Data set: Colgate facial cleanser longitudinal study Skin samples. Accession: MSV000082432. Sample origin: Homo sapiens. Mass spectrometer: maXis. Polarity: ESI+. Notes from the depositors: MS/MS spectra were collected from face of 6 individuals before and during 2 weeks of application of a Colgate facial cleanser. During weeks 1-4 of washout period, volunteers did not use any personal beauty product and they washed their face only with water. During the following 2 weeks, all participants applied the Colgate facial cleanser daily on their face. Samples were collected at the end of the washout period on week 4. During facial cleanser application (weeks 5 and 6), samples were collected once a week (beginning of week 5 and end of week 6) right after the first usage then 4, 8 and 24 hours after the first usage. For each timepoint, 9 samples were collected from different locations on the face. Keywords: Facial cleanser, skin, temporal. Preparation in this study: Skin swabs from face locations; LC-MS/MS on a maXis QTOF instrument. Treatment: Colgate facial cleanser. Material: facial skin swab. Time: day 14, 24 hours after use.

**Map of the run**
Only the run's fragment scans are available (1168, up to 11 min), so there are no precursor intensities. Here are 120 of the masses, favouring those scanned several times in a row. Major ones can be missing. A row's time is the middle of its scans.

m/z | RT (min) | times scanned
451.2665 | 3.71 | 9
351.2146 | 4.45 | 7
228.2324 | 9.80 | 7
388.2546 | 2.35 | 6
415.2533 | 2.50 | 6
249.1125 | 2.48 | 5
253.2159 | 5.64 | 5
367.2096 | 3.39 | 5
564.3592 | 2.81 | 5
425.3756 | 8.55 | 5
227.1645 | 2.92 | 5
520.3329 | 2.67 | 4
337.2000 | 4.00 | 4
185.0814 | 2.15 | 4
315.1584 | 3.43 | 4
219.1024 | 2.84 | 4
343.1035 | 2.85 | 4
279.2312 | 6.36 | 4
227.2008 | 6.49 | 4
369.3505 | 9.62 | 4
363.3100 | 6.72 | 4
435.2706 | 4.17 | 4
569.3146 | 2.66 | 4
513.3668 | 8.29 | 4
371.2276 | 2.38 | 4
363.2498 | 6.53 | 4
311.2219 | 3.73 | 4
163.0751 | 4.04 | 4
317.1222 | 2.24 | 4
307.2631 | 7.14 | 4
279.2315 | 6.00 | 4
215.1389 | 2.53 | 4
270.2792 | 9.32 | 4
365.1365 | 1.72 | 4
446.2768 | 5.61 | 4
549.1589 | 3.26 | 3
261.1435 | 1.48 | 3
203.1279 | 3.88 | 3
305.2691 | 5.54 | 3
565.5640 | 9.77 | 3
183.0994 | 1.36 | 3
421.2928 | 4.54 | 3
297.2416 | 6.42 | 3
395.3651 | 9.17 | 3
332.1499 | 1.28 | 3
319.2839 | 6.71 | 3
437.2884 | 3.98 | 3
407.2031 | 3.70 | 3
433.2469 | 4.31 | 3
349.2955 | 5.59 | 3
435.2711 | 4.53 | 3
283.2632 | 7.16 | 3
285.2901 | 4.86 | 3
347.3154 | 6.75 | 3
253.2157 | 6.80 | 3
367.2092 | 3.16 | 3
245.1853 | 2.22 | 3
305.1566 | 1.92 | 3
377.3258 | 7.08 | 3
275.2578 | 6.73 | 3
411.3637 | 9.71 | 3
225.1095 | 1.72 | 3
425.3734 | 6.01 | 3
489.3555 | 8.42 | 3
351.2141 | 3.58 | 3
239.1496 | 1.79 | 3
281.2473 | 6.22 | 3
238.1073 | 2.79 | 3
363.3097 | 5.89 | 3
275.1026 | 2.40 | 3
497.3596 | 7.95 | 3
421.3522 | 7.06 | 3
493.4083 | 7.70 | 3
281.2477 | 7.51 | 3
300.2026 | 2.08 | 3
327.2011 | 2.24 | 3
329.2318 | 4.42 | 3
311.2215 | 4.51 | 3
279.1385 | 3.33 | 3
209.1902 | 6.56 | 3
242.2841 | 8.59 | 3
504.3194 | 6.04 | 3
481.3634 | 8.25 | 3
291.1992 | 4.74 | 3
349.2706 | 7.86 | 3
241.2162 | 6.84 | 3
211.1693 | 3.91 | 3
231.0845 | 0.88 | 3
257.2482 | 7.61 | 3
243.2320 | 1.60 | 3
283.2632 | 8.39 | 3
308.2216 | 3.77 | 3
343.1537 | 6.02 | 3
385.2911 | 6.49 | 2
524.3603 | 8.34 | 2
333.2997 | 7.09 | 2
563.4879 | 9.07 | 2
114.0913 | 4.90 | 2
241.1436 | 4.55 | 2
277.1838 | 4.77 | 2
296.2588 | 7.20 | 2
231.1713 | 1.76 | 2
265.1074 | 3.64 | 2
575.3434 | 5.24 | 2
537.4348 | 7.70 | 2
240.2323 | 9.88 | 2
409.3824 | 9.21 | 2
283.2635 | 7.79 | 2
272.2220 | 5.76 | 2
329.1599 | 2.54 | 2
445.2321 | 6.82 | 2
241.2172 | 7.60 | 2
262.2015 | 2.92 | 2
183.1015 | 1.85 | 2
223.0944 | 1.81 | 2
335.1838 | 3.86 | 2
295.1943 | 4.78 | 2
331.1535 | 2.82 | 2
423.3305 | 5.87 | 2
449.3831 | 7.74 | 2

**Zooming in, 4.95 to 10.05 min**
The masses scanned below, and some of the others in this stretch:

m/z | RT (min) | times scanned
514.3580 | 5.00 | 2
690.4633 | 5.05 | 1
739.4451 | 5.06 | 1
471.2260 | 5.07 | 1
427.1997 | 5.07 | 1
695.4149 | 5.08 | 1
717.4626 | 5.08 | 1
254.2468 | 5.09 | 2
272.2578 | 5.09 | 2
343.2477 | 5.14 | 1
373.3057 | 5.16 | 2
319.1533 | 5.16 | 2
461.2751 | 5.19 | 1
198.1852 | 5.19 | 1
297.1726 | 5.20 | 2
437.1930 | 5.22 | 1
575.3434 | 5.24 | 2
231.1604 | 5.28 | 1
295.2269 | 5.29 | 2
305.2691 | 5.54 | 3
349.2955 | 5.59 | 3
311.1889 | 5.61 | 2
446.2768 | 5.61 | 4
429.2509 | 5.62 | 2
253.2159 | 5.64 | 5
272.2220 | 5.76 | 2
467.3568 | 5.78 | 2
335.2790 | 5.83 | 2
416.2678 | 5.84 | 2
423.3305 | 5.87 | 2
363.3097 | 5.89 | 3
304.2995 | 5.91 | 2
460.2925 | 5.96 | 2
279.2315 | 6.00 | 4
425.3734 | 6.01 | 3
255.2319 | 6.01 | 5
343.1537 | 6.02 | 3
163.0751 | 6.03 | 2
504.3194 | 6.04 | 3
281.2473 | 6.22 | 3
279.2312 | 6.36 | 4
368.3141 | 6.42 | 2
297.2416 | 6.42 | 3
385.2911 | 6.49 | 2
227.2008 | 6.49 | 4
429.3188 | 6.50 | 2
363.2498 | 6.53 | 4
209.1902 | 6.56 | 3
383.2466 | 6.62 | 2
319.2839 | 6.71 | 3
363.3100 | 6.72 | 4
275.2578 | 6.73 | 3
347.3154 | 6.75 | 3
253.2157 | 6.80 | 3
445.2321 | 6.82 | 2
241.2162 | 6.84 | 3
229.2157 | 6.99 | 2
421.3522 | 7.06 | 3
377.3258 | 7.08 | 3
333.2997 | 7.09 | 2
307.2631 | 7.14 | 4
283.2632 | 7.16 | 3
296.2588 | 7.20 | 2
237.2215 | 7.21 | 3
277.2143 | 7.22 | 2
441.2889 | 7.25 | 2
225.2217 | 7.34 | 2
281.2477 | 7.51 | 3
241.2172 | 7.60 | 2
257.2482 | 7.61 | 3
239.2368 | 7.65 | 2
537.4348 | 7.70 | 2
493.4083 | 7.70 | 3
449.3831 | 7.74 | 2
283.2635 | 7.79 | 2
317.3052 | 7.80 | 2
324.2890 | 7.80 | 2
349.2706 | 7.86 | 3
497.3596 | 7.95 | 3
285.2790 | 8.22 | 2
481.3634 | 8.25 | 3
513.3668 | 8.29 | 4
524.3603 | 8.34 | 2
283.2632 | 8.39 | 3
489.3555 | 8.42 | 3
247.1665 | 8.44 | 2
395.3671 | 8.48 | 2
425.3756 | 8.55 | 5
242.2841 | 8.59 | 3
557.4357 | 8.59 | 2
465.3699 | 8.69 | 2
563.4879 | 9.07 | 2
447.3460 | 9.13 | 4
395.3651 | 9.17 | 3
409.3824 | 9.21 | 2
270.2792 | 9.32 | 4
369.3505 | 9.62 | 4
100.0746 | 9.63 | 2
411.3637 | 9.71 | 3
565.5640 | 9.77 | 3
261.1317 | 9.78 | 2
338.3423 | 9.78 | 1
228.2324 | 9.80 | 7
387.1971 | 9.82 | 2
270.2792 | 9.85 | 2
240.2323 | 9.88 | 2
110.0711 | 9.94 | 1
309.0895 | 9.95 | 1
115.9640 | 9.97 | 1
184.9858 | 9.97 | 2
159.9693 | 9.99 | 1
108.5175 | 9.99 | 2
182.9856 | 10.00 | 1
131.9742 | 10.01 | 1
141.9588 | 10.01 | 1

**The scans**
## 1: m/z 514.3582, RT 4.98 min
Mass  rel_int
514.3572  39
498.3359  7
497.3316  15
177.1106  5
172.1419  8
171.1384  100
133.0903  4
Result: Likely formula C24H48O10 ([M+NH4]+, ion C24H52NO10+). Class: Fatty Acyls.
Chance of each structure for C24H48O10 [M+NH4]+:
  CCCCCCCC(=O)OCCOCCOCCOCCOCCOCCOCCOCCO (42%)
  CCCCC(CC)C(=O)OCCOCCOCCOCCOCCOCCOCCOCCO (23%)
  none of these (35%)
Fragment ions:
  m/z 171.1384 C10H19O2+
  m/z 177.1106 C8H17O4+
  m/z 497.3316 C24H49O10+ (NH3 lost)
  m/z 514.3572 C24H52NO10+ (precursor)

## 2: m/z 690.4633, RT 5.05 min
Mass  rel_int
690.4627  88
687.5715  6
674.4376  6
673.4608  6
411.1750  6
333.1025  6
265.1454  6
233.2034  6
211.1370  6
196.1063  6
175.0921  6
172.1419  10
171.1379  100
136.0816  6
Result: Likely CCCCCCCC(=O)OCCOCCOCCOCCOCCOCCOCCOCCOCCOCCOCCOCCO (C32H64O14, [M+NH4]+). Class: Fatty Acyls. This scan alone may not settle the call.
Chance of each structure for C32H64O14 [M+NH4]+:
  CCCCCCCC(=O)OCCOCCOCCOCCOCCOCCOCCOCCOCCOCCOCCOCCO (72%)
  none of these (28%)
Fragment ions:
  m/z 171.1379 C10H19O2+ (*CCOC(=O)CCCCCCC)
  m/z 333.1025 C10H21O12+
  m/z 690.4627 C32H68NO14+ (precursor)

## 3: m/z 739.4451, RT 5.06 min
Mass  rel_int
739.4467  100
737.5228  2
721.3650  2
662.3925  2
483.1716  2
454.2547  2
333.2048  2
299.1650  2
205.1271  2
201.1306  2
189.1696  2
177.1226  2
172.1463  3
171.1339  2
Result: Tentative composition C34H68NaO15+. Another ion of the same compound would help confirm this.

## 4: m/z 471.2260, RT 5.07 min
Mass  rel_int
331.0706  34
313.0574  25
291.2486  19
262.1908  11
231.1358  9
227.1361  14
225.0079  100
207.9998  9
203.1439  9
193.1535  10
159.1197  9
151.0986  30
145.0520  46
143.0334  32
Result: Likely formula C20H38O10S ([M+H]+, ion C20H39O10S+). This scan alone may not settle the call.
Chance of each structure for C20H38O10S [M+H]+:
  CCCCCCCCCCOCCOCCOCCOC(=O)CC(C(=O)O)S(=O)(=O)O (in silico) (6%)
  CCCCCCCCCCOCCOCCOCCOC(=O)C(CC(=O)O)S(=O)(=O)O (in silico) (4%)
  none of these (90%)
Fragment ions:
  m/z 143.0334 C6H7O4+
  m/z 159.1197 C9H19S+
  m/z 203.1439 C14H19O+
  m/z 225.0079 C6H9O7S+
  m/z 231.1358 C15H19O2+
  m/z 313.0574 C10H17O9S+
  m/z 331.0706 C10H19O10S+

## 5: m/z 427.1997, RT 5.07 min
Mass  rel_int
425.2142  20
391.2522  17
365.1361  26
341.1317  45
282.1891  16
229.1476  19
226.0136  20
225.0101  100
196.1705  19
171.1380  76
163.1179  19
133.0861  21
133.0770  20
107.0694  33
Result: Ion formula C18H35O9S+; adduct and structure open. This scan alone may not settle the call. Some main peaks are unassigned, so the spectrum may be mixed.

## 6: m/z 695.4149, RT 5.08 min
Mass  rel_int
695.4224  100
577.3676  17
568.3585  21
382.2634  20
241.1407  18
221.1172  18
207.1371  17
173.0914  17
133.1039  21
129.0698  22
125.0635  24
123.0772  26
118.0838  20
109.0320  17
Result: Appears at about the same time as scan 2, and the two masses fit one molecule, C32H64O14, as [M+NH4]+ there and [M+Na]+ here. The ion is then C32H64NaO14+.

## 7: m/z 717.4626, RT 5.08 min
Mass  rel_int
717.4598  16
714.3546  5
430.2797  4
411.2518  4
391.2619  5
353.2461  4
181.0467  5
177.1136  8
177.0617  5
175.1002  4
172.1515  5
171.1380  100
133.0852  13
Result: Tentatively CCCCCCCC(=O)OCCOCCOCCOCCOCCOCCOCCOCCOCCOCCOCCOCCOCCO (C34H68O15, [M+H]+). Class: Fatty Acyls. This scan alone may not settle the call.
Chance of each structure for C34H68O15 [M+H]+:
  CCCCCCCC(=O)OCCOCCOCCOCCOCCOCCOCCOCCOCCOCCOCCOCCOCCO (70%)
  none of these (30%)
Fragment ions:
  m/z 133.0852 C6H13O3+
  m/z 171.1380 C10H19O2+
  m/z 353.2461 C24H33O2+
  m/z 391.2619 C27H35O2+
  m/z 717.4598 C34H69O15+ (precursor)

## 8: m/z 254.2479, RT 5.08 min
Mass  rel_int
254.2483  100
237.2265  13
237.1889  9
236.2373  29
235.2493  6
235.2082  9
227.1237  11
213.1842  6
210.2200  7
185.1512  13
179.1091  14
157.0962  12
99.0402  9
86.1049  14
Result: Tentative composition C16H32NO+.

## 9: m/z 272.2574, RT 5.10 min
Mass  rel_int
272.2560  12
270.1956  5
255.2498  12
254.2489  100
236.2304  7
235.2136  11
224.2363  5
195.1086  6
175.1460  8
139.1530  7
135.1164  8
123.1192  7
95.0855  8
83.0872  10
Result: Likely formula C16H33NO2 ([M+H]+, ion C16H34NO2+).
Chance of each structure for C16H33NO2 [M+H]+:
  3-dehydrohexadecasphinganine, CCCCCCCCCCCCCC(=O)C(N)CO (17%)
  none of these (83%)
Fragment ions:
  m/z 95.0855 C7H11+
  m/z 135.1164 C10H15+
  m/z 224.2363 C15H30N+ (CH4O2 lost)
  m/z 254.2489 C16H32NO+ (H2O lost)
  m/z 272.2560 C16H34NO2+ (precursor)

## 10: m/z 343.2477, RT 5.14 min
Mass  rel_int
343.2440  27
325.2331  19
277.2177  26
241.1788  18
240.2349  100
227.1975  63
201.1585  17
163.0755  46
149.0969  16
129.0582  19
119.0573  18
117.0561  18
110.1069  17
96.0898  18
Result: Tentative composition C19H35O5+. This scan alone may not settle the call. Some main peaks are unassigned, so the spectrum may be mixed.

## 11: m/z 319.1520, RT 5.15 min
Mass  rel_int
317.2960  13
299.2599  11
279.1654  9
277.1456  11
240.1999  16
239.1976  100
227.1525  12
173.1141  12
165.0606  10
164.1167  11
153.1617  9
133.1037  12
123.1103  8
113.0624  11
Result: Not annotated.

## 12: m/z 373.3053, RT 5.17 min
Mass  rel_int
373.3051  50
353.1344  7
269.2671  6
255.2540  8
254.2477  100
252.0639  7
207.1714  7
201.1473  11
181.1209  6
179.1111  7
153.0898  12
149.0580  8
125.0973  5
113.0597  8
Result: Likely formula C20H40N2O4 ([M+H]+, ion C20H41N2O4+). Class: Carboxylic acids and derivatives.
Chance of each structure for C20H40N2O4 [M+H]+:
  CCCCCCCCCCCCCC(=O)NCCN(CCO)CC(=O)O (48%)
  CCCCCCCCCCCCCC(=O)NCCN(CC(=O)O)C(C)O (3%)
  CCCCCCCCCCCC(=O)N(CC)CCN(CCO)CC(=O)O (3%)
  none of these (46%)
Fragment ions:
  m/z 113.0597 C6H9O2+
  m/z 153.0898 C9H13O2+
  m/z 181.1209 C11H17O2+
  m/z 201.1473 C11H21O3+
  m/z 207.1714 C9H23N2O3+
  m/z 254.2477 C16H32NO+
  m/z 373.3051 C20H41N2O4+ (precursor)

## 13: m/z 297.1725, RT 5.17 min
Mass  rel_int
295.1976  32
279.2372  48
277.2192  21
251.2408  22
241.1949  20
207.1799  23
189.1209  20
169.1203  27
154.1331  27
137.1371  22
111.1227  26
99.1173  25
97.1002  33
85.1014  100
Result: Fragments with one fitting formula: 99.1173 C7H15+, 97.1002 C7H13+, 85.1014 C6H13+.

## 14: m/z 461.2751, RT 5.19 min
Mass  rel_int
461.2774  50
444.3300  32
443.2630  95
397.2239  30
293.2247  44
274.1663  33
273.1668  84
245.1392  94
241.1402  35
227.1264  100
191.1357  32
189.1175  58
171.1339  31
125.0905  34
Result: Ion formula C23H41O9+; adduct and structure open. This scan alone may not settle the call. Some main peaks are unassigned, so the spectrum may be mixed.

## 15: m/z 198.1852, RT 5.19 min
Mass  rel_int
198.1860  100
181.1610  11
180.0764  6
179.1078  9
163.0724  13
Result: Ion formula C12H24NO+; adduct and structure open.

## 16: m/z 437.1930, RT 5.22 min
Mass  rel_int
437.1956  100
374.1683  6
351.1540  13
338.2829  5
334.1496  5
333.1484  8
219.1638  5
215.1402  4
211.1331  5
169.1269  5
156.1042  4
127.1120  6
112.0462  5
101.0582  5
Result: Tentative composition C24H30NaO6+. This scan alone may not settle the call.

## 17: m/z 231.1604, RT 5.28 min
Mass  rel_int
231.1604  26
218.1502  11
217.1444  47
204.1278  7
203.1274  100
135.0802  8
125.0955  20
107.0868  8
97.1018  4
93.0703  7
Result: Tentatively 9-O-ethyl 1-O-methyl nonanedioate, CCOC(=O)CCCCCCCC(=O)OC (C12H22O4, [M+H]+). Class: Fatty Acyls.
Chance of each structure for C12H22O4 [M+H]+:
  9-O-ethyl 1-O-methyl nonanedioate, CCOC(=O)CCCCCCCC(=O)OC (63%)
  none of these (37%)
Fragment ions:
  m/z 93.0703 C7H9+
  m/z 97.1018 C7H13+
  m/z 125.0955 C8H13O+
  m/z 135.0802 C9H11O+
  m/z 203.1274 C10H19O4+ (C2H4 lost)
  m/z 217.1444 C11H21O4+ (CH2 lost)
  m/z 231.1604 C12H23O4+ (precursor)

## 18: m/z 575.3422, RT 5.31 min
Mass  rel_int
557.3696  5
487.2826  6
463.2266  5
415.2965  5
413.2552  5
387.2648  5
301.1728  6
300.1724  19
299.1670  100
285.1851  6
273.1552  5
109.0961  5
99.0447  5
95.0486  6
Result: Tentative composition C29H51O11+. This scan alone may not settle the call.

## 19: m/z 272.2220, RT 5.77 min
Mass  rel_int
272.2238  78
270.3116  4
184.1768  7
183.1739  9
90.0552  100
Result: Ion formula C15H30NO3+; adduct and structure open.
Chance of each structure for C15H29NO3 [M+H]+:
  N-Dodecanoyl-N-methylglycine, CCCCCCCCCCCC(=O)N(C)CC(=O)O (13%)
  2-(dodecanoylamino)propanoic acid, CCCCCCCCCCCC(=O)NC(C)C(=O)O (3%)
  none of these (84%)
Fragment ions:
  m/z 90.0552 C3H8NO2+
  m/z 183.1739 C12H23O+ (C3H7NO2 lost)
  m/z 272.2238 C15H30NO3+ (precursor)

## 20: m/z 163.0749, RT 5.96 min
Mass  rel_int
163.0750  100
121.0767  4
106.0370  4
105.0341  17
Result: Ion formula C10H11O2+; adduct and structure open. May be an in-source fragment.
Fragment ions:
  m/z 105.0341 C7H5O+ (C3H6O lost)
  m/z 163.0750 C10H11O2+ (precursor)

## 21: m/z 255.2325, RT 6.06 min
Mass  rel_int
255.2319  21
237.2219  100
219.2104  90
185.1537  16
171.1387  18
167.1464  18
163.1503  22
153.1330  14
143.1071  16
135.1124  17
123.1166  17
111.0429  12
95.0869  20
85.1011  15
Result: Ion formula C16H31O2+; adduct and structure open.
Fragment ions:
  m/z 85.1011 C6H13+
  m/z 123.1166 C9H15+
  m/z 143.1071 C8H15O2+
  m/z 171.1387 C10H19O2+ (C6H12 lost)
  m/z 185.1537 C11H21O2+ (C5H10 lost)
  m/z 219.2104 C16H27+ (2 H2O lost)
  m/z 237.2219 C16H29O+ (H2O lost)
  m/z 255.2319 C16H31O2+ (precursor)

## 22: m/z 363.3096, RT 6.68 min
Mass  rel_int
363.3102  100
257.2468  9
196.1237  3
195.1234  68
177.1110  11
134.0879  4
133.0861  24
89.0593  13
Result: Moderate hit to 3,6,9,12-Tetraoxatetracosan-1-ol, CCCCCCCCCCCCOCCOCCOCCOCCO; C20H42O5 as [M+H]+. The formula is firmer than the structure. The spectrum does not place double bonds or branches.
Fragment ions:
  m/z 195.1234 C8H19O5+
  m/z 257.2468 C16H33O2+
  m/z 363.3102 C20H43O5+ (precursor)

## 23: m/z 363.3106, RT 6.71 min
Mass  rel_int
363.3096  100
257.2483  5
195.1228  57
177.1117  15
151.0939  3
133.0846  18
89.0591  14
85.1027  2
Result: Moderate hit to 3,6,9,12-Tetraoxatetracosan-1-ol, CCCCCCCCCCCCOCCOCCOCCOCCO; C20H42O5 as [M+H]+. The formula is firmer than the structure. Branching and double-bond position are not determined by this spectrum.
Fragment ions:
  m/z 195.1228 C8H19O5+
  m/z 257.2483 C16H33O2+
  m/z 363.3096 C20H43O5+ (precursor)

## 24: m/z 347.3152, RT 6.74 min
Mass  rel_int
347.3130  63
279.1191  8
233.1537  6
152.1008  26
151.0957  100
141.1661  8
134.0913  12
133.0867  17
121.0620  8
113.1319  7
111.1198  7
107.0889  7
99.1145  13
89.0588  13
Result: Likely formula C20H42O4 ([M+H]+, ion C20H43O4+).
Chance of each structure for C20H42O4 [M+H]+:
  2-[2-(2-tetradecoxyethoxy)ethoxy]ethanol, CCCCCCCCCCCCCCOCCOCCOCCO (44%)
  2-[2-(2-tetradecan-2-yloxyethoxy)ethoxy]ethanol, CCCCCCCCCCCCC(C)OCCOCCOCCO (3%)
  2-[2-(2-tetradecan-5-yloxyethoxy)ethoxy]ethanol, CCCCCCCCCC(CCCC)OCCOCCOCCO (3%)
  1-[2-[2-(2-heptoxyethoxy)ethoxy]ethoxy]heptane, CCCCCCCOCCOCCOCCOCCCCCCC (3%)
  none of these (47%)
Fragment ions:
  m/z 113.1319 C8H17+
  m/z 151.0957 C6H15O4+
  m/z 347.3130 C20H43O4+ (precursor)

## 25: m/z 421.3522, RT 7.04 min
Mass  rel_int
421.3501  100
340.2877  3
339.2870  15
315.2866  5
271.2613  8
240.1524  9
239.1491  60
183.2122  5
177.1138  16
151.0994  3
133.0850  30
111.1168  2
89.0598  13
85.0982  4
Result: Level 3: related to the [M+H]+ ion of Laureth-5, CCCCCCCCCCCCOCCOCCOCCOCCOCCO, with +CH2 (+14.0157 Da). Ion C23H49O6+, neutral C23H48O6. The link is tentative.
Fragment ions:
  m/z 111.1168 C8H15+
  m/z 239.1491 C10H23O6+
  m/z 421.3501 C23H49O6+ (precursor)

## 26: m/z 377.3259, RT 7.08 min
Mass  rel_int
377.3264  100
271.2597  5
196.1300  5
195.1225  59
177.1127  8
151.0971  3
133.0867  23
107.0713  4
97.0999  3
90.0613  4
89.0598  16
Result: Likely formula C21H44O5 ([M+H]+, ion C21H45O5+). Class: Organooxygen compounds.
Chance of each structure for C21H44O5 [M+H]+:
  2-[2-[2-(2-tridecoxyethoxy)ethoxy]ethoxy]ethanol, CCCCCCCCCCCCCOCCOCCOCCOCCO (43%)
  2-[2-[2-[2-(11-methyldodecoxy)ethoxy]ethoxy]ethoxy]ethanol, CC(C)CCCCCCCCCCOCCOCCOCCOCCO (5%)
  none of these (52%)
Fragment ions:
  m/z 97.0999 C7H13+
  m/z 107.0713 C4H11O3+
  m/z 151.0971 C6H15O4+
  m/z 195.1225 C8H19O5+
  m/z 377.3264 C21H45O5+ (precursor)

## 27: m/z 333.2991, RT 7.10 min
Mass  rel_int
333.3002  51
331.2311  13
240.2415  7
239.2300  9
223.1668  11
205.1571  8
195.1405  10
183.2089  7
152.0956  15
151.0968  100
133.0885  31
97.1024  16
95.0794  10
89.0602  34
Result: Likely formula C19H40O4 ([M+H]+, ion C19H41O4+). Class: Organooxygen compounds.
Chance of each structure for C19H40O4 [M+H]+:
  2-[2-(2-tridecoxyethoxy)ethoxy]ethanol, CCCCCCCCCCCCCOCCOCCOCCO (44%)
  2-[2-(2-tridecan-6-yloxyethoxy)ethoxy]ethanol, CCCCCCCC(CCCCC)OCCOCCOCCO (4%)
  2-[2-[2-(2-pentyloctoxy)ethoxy]ethoxy]ethanol, CCCCCCC(CCCCC)COCCOCCOCCO (4%)
  none of these (48%)
Fragment ions:
  m/z 151.0968 C6H15O4+
  m/z 183.2089 C13H27+
  m/z 333.3002 C19H41O4+ (precursor)

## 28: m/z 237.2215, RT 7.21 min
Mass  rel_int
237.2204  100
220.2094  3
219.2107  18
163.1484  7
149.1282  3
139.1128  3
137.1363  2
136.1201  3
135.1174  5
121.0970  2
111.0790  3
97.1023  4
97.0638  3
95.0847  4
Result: Ion formula C16H29O+; adduct and structure open. May be an in-source fragment.
Fragment ions:
  m/z 95.0847 C7H11+
  m/z 97.0638 C6H9O+
  m/z 97.1023 C7H13+
  m/z 111.0790 C7H11O+
  m/z 135.1174 C10H15+
  m/z 139.1128 C9H15O+ (C7H14 lost)
  m/z 163.1484 C12H19+ (C4H10O lost)
  m/z 219.2107 C16H27+ (H2O lost)
  m/z 237.2204 C16H29O+ (precursor)

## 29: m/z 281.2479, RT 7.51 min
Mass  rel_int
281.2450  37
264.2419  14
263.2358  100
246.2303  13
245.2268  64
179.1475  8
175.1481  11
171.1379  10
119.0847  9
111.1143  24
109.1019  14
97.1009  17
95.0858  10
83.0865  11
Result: Ion formula C18H33O2+; adduct and structure open. Class: Fatty Acyls.
Fragment ions:
  m/z 83.0865 C6H11+
  m/z 95.0858 C7H11+
  m/z 97.1009 C7H13+
  m/z 109.1019 C8H13+
  m/z 119.0847 C9H11+
  m/z 171.1379 C10H19O2+
  m/z 245.2268 C18H29+ (2 H2O lost)
  m/z 263.2358 C18H31O+ (H2O lost)
  m/z 281.2450 C18H33O2+ (precursor)

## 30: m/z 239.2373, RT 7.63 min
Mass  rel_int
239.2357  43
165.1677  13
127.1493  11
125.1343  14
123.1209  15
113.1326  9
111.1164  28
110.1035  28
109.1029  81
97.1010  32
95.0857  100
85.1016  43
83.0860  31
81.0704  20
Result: Ion formula C16H31O+; adduct and structure open. Class: Fatty Acyls.
Fragment ions:
  m/z 81.0704 C6H9+
  m/z 83.0860 C6H11+
  m/z 85.1016 C6H13+
  m/z 95.0857 C7H11+
  m/z 97.1010 C7H13+
  m/z 111.1164 C8H15+
  m/z 113.1326 C8H17+
  m/z 239.2357 C16H31O+ (precursor)

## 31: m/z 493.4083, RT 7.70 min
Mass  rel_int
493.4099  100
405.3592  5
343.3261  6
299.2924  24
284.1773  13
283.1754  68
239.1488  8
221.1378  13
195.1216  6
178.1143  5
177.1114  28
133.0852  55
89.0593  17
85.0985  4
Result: Likely formula C27H56O7 ([M+H]+, ion C27H57O7+). Class: Organooxygen compounds.
Chance of each structure for C27H56O7 [M+H]+:
  CCCCCCCCCCCCCCCOCCOCCOCCOCCOCCOCCO (45%)
  CC(C)CCCC(C)CCCC(C)CCOCCOCCOCCOCCOCCOCCO (4%)
  none of these (51%)
Fragment ions:
  m/z 195.1216 C8H19O5+
  m/z 239.1488 C10H23O6+
  m/z 283.1754 C12H27O7+
  m/z 299.2924 C19H39O2+
  m/z 405.3592 C23H49O5+ (C4H8O2 lost)
  m/z 493.4099 C27H57O7+ (precursor)

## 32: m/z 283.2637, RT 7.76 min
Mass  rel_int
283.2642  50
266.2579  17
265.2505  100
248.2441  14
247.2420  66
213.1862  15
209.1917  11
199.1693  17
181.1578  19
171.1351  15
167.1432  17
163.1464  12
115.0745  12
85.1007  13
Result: Ion formula C18H35O2+; adduct and structure open.
Fragment ions:
  m/z 85.1007 C6H13+
  m/z 115.0745 C6H11O2+
  m/z 167.1432 C11H19O+
  m/z 181.1578 C12H21O+
  m/z 199.1693 C12H23O2+ (C6H12 lost)
  m/z 213.1862 C13H25O2+ (C5H10 lost)
  m/z 247.2420 C18H31+ (2 H2O lost)
  m/z 265.2505 C18H33O+ (H2O lost)
  m/z 283.2642 C18H35O2+ (precursor)

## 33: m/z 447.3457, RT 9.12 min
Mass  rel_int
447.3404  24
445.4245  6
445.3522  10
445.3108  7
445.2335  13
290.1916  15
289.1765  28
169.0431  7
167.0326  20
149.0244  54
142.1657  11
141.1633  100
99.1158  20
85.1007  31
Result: Likely formula C28H46O4 ([M+H]+, ion C28H47O4+). Class: Benzene and substituted derivatives.
Fragment ions:
  m/z 85.1007 C6H13+
  m/z 99.1158 C7H15+
  m/z 141.1633 C10H21+
  m/z 149.0244 C8H5O3+
  m/z 167.0326 C8H7O4+

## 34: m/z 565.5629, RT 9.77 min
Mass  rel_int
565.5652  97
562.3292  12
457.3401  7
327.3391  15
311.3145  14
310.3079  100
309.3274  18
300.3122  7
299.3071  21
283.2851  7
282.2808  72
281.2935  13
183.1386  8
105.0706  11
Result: Likely N-[2-(hexadecanoylamino)ethyl]octadecanamide, CCCCCCCCCCCCCCCCCC(=O)NCCNC(=O)CCCCCCCCCCCCCCC or a close isomer (C36H72N2O2, [M+H]+).
Fragment ions:
  m/z 105.0706 C8H9+
  m/z 183.1386 C11H19O2+
  m/z 281.2935 C18H37N2+
  m/z 282.2808 C18H36NO+
  m/z 299.3071 C18H39N2O+
  m/z 309.3274 C20H41N2+
  m/z 310.3079 C20H40NO+
  m/z 327.3391 C20H43N2O+
  m/z 565.5652 C36H73N2O2+ (precursor)

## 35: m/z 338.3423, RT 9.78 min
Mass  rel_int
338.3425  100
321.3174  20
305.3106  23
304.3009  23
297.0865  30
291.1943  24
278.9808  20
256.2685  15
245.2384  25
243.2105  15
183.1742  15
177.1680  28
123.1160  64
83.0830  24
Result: Ion formula C22H44NO+; adduct and structure open. This scan alone may not settle the call.

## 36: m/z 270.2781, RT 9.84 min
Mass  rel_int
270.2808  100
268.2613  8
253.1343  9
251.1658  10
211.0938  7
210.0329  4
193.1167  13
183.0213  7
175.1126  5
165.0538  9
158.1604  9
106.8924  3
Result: Tentative composition C17H36NO+. This scan alone may not settle the call.

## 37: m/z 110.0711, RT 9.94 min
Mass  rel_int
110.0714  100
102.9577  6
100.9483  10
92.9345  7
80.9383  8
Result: Likely formula C5H7N3 ([M+H]+, ion C5H8N3+).

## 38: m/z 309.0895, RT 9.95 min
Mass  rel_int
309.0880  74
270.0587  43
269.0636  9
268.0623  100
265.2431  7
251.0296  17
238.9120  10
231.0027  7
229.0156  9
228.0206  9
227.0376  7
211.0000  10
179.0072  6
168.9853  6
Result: Tentative composition C17H14ClN4+. This scan alone may not settle the call.
Fragment ions:
  m/z 227.0376 C13H8ClN2+ (C4H6N2 lost)
  m/z 268.0623 C15H11ClN3+ (C2H3N lost)
  m/z 309.0880 C17H14ClN4+ (precursor)

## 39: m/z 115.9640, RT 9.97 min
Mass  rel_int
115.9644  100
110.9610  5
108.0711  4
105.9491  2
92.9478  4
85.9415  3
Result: Likely inorganic or metal-containing ion. This scan alone may not settle the call.

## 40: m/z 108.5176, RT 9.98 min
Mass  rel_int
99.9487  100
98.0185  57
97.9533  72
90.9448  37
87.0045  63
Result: Likely inorganic or metal-containing ion. This scan alone may not settle the call.

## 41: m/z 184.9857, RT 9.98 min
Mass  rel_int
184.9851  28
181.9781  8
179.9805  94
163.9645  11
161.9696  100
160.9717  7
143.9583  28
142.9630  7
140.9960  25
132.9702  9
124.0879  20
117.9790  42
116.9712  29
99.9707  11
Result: Likely inorganic or metal-containing ion.

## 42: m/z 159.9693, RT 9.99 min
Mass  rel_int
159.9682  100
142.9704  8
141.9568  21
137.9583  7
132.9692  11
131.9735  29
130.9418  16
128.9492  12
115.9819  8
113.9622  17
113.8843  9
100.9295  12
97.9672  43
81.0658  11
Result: Tentative composition C4H2NO4S+. This scan alone may not settle the call.

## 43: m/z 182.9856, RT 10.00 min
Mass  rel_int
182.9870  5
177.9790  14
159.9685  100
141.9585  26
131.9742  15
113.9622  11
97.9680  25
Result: Likely inorganic or metal-containing ion.

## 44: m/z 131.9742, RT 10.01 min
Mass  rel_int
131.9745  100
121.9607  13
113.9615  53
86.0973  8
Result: Likely inorganic or metal-containing ion.

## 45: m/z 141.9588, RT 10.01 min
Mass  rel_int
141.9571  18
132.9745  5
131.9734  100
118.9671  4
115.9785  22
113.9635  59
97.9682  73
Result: Likely inorganic or metal-containing ion.

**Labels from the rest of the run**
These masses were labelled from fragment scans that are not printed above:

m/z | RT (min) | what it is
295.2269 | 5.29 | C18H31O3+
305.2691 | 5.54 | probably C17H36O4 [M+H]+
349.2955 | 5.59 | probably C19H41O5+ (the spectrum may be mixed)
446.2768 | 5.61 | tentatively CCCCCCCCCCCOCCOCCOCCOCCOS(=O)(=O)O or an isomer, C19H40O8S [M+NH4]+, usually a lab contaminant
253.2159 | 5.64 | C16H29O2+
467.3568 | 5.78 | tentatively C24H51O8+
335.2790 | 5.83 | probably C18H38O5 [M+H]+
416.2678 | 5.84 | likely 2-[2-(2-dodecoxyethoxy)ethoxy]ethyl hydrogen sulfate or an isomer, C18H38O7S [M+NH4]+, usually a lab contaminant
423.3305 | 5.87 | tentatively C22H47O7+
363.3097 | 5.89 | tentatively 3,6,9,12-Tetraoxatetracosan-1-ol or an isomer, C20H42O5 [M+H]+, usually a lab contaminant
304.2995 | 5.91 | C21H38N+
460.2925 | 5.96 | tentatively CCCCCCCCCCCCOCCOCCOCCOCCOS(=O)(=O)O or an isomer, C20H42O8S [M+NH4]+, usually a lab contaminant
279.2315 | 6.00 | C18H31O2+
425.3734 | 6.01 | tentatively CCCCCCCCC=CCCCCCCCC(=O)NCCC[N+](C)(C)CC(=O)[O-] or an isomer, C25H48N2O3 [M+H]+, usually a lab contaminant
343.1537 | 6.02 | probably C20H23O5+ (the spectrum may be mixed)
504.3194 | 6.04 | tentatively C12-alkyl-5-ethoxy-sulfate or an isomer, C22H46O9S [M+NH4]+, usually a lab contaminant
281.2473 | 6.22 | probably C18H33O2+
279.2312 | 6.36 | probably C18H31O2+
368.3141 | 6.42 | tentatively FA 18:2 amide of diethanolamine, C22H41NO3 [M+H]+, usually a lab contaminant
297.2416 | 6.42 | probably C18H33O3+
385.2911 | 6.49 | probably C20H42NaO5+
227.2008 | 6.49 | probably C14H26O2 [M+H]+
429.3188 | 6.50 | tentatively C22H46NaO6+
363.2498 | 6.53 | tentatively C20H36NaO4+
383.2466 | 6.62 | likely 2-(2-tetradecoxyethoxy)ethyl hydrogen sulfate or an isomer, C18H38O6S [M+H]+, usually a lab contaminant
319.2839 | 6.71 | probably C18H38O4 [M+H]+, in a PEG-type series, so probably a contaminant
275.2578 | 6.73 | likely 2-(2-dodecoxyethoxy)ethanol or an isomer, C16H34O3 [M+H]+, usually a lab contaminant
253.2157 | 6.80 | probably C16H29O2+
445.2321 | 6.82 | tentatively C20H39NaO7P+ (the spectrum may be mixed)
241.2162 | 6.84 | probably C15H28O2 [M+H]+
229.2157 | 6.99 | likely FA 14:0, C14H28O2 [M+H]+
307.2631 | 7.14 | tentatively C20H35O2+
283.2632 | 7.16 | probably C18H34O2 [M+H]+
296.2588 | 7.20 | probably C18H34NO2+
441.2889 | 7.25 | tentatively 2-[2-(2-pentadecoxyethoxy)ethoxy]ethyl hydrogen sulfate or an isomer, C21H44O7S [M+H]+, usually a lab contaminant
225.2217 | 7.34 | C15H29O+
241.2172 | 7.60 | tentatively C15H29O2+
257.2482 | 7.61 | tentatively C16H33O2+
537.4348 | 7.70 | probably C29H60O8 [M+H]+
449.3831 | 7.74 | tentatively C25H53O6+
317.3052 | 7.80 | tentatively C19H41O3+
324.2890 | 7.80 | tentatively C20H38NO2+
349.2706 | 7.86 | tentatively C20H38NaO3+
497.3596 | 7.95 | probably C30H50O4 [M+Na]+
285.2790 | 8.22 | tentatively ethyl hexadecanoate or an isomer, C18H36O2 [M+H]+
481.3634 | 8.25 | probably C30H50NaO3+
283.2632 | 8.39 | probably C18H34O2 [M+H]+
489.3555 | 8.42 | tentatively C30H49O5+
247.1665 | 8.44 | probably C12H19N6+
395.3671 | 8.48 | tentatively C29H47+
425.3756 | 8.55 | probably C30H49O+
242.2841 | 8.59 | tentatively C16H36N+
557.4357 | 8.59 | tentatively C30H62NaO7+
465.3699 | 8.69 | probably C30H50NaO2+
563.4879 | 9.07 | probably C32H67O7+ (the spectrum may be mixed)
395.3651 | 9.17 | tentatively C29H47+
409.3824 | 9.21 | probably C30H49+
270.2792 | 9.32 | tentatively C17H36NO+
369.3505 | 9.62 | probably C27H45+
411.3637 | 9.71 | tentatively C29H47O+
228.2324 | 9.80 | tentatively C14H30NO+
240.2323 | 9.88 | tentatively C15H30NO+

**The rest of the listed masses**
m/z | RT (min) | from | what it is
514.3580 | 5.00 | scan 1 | probably C24H48O10 [M+NH4]+
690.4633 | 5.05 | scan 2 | likely CCCCCCCC(=O)OCCOCCOCCOCCOCCOCCOCCOCCOCCOCCOCCOCCO, C32H64O14 [M+NH4]+, usually a lab contaminant
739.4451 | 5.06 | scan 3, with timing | probably [M+Na]+ of the molecule that gives 717.4626 (C34H68O15), usually a lab contaminant
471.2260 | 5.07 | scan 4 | probably C20H38O10S [M+H]+
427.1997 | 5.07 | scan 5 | probably C18H35O9S+ (the spectrum may be mixed)
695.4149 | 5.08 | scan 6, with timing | probably [M+Na]+ of the molecule that gives 690.4633 (C32H64O14), usually a lab contaminant
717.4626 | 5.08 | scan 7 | tentatively CCCCCCCC(=O)OCCOCCOCCOCCOCCOCCOCCOCCOCCOCCOCCOCCOCCO, C34H68O15 [M+H]+, usually a lab contaminant
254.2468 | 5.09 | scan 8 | tentatively C16H32NO+
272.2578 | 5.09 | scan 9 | probably C16H33NO2 [M+H]+
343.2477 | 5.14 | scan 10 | tentatively C19H35O5+ (the spectrum may be mixed)
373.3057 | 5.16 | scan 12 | probably C20H40N2O4 [M+H]+
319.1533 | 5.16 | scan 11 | unassigned
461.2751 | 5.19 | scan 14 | probably C23H41O9+ (the spectrum may be mixed)
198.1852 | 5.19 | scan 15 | probably C12H24NO+
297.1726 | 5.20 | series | probably a PEG-type polymer or detergent, in a series with steps of C2H4O
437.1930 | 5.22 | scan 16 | tentatively C24H30NaO6+
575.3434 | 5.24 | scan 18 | tentatively C29H51O11+
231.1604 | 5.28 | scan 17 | tentatively 9-O-ethyl 1-O-methyl nonanedioate, C12H22O4 [M+H]+
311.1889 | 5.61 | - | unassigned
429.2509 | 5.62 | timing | probably [M+H]+ of the molecule that gives 446.2768 (tentatively CCCCCCCCCCCOCCOCCOCCOCCOS(=O)(=O)O or an isomer), usually a lab contaminant
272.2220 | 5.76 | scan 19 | C15H30NO3+
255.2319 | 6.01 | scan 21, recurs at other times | C16H31O2+ (perhaps background, or a peak's tail)
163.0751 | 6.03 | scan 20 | C10H11O2+
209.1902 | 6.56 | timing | probably [M+H-H2O]+ of the molecule that gives 227.2008 (C14H26O2)
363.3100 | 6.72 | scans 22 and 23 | tentatively 3,6,9,12-Tetraoxatetracosan-1-ol or an isomer, C20H42O5 [M+H]+, usually a lab contaminant
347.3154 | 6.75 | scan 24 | probably C20H42O4 [M+H]+
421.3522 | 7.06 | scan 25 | probably C23H48O6 [M+H]+
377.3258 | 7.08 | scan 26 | probably C21H44O5 [M+H]+
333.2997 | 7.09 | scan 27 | probably C19H40O4 [M+H]+
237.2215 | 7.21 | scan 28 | C16H29O+
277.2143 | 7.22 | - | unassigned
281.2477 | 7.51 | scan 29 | C18H33O2+
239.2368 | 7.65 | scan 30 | C16H31O+
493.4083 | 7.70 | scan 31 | probably C27H56O7 [M+H]+
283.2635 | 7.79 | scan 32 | C18H35O2+
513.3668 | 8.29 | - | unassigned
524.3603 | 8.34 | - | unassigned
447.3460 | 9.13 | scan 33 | probably C28H46O4 [M+H]+
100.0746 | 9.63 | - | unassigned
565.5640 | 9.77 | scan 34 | likely N-[2-(hexadecanoylamino)ethyl]octadecanamide or an isomer, C36H72N2O2 [M+H]+, usually a lab contaminant
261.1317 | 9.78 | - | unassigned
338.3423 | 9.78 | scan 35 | probably C22H44NO+
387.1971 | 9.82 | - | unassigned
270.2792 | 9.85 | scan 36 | tentatively C17H36NO+
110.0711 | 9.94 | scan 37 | probably C5H7N3 [M+H]+
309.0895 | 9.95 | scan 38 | tentatively C17H14ClN4+
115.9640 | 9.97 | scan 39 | probably an inorganic or metal-containing ion
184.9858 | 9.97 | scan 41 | probably an inorganic or metal-containing ion
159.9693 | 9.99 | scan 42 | tentatively C4H2NO4S+
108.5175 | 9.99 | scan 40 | probably an inorganic or metal-containing ion
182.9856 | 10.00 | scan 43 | probably an inorganic or metal-containing ion
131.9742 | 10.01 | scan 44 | probably an inorganic or metal-containing ion
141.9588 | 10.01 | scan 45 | probably an inorganic or metal-containing ion

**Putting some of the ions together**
- At 5.05 min, 2 masses probably come from one molecule, likely CCCCCCCC(=O)OCCOCCOCCOCCOCCOCCOCCOCCOCCOCCOCCOCCO (C32H64O14), usually a lab contaminant: 690.4633 [M+NH4]+ and 695.4149 [M+Na]+.
- At 5.08 min, 2 masses probably come from one molecule, tentatively CCCCCCCC(=O)OCCOCCOCCOCCOCCOCCOCCOCCOCCOCCOCCOCCOCCO (C34H68O15), usually a lab contaminant: 717.4626 [M+H]+ and 739.4451 [M+Na]+.
- At 5.61 min, 2 masses probably come from one molecule, tentatively CCCCCCCCCCCOCCOCCOCCOCCOS(=O)(=O)O or an isomer (C19H40O8S), usually a lab contaminant: 446.2768 [M+NH4]+ and 429.2509 [M+H]+.
- At 6.49 min, 2 masses probably come from one molecule, C14H26O2: 227.2008 [M+H]+ and 209.1902 [M+H-H2O]+.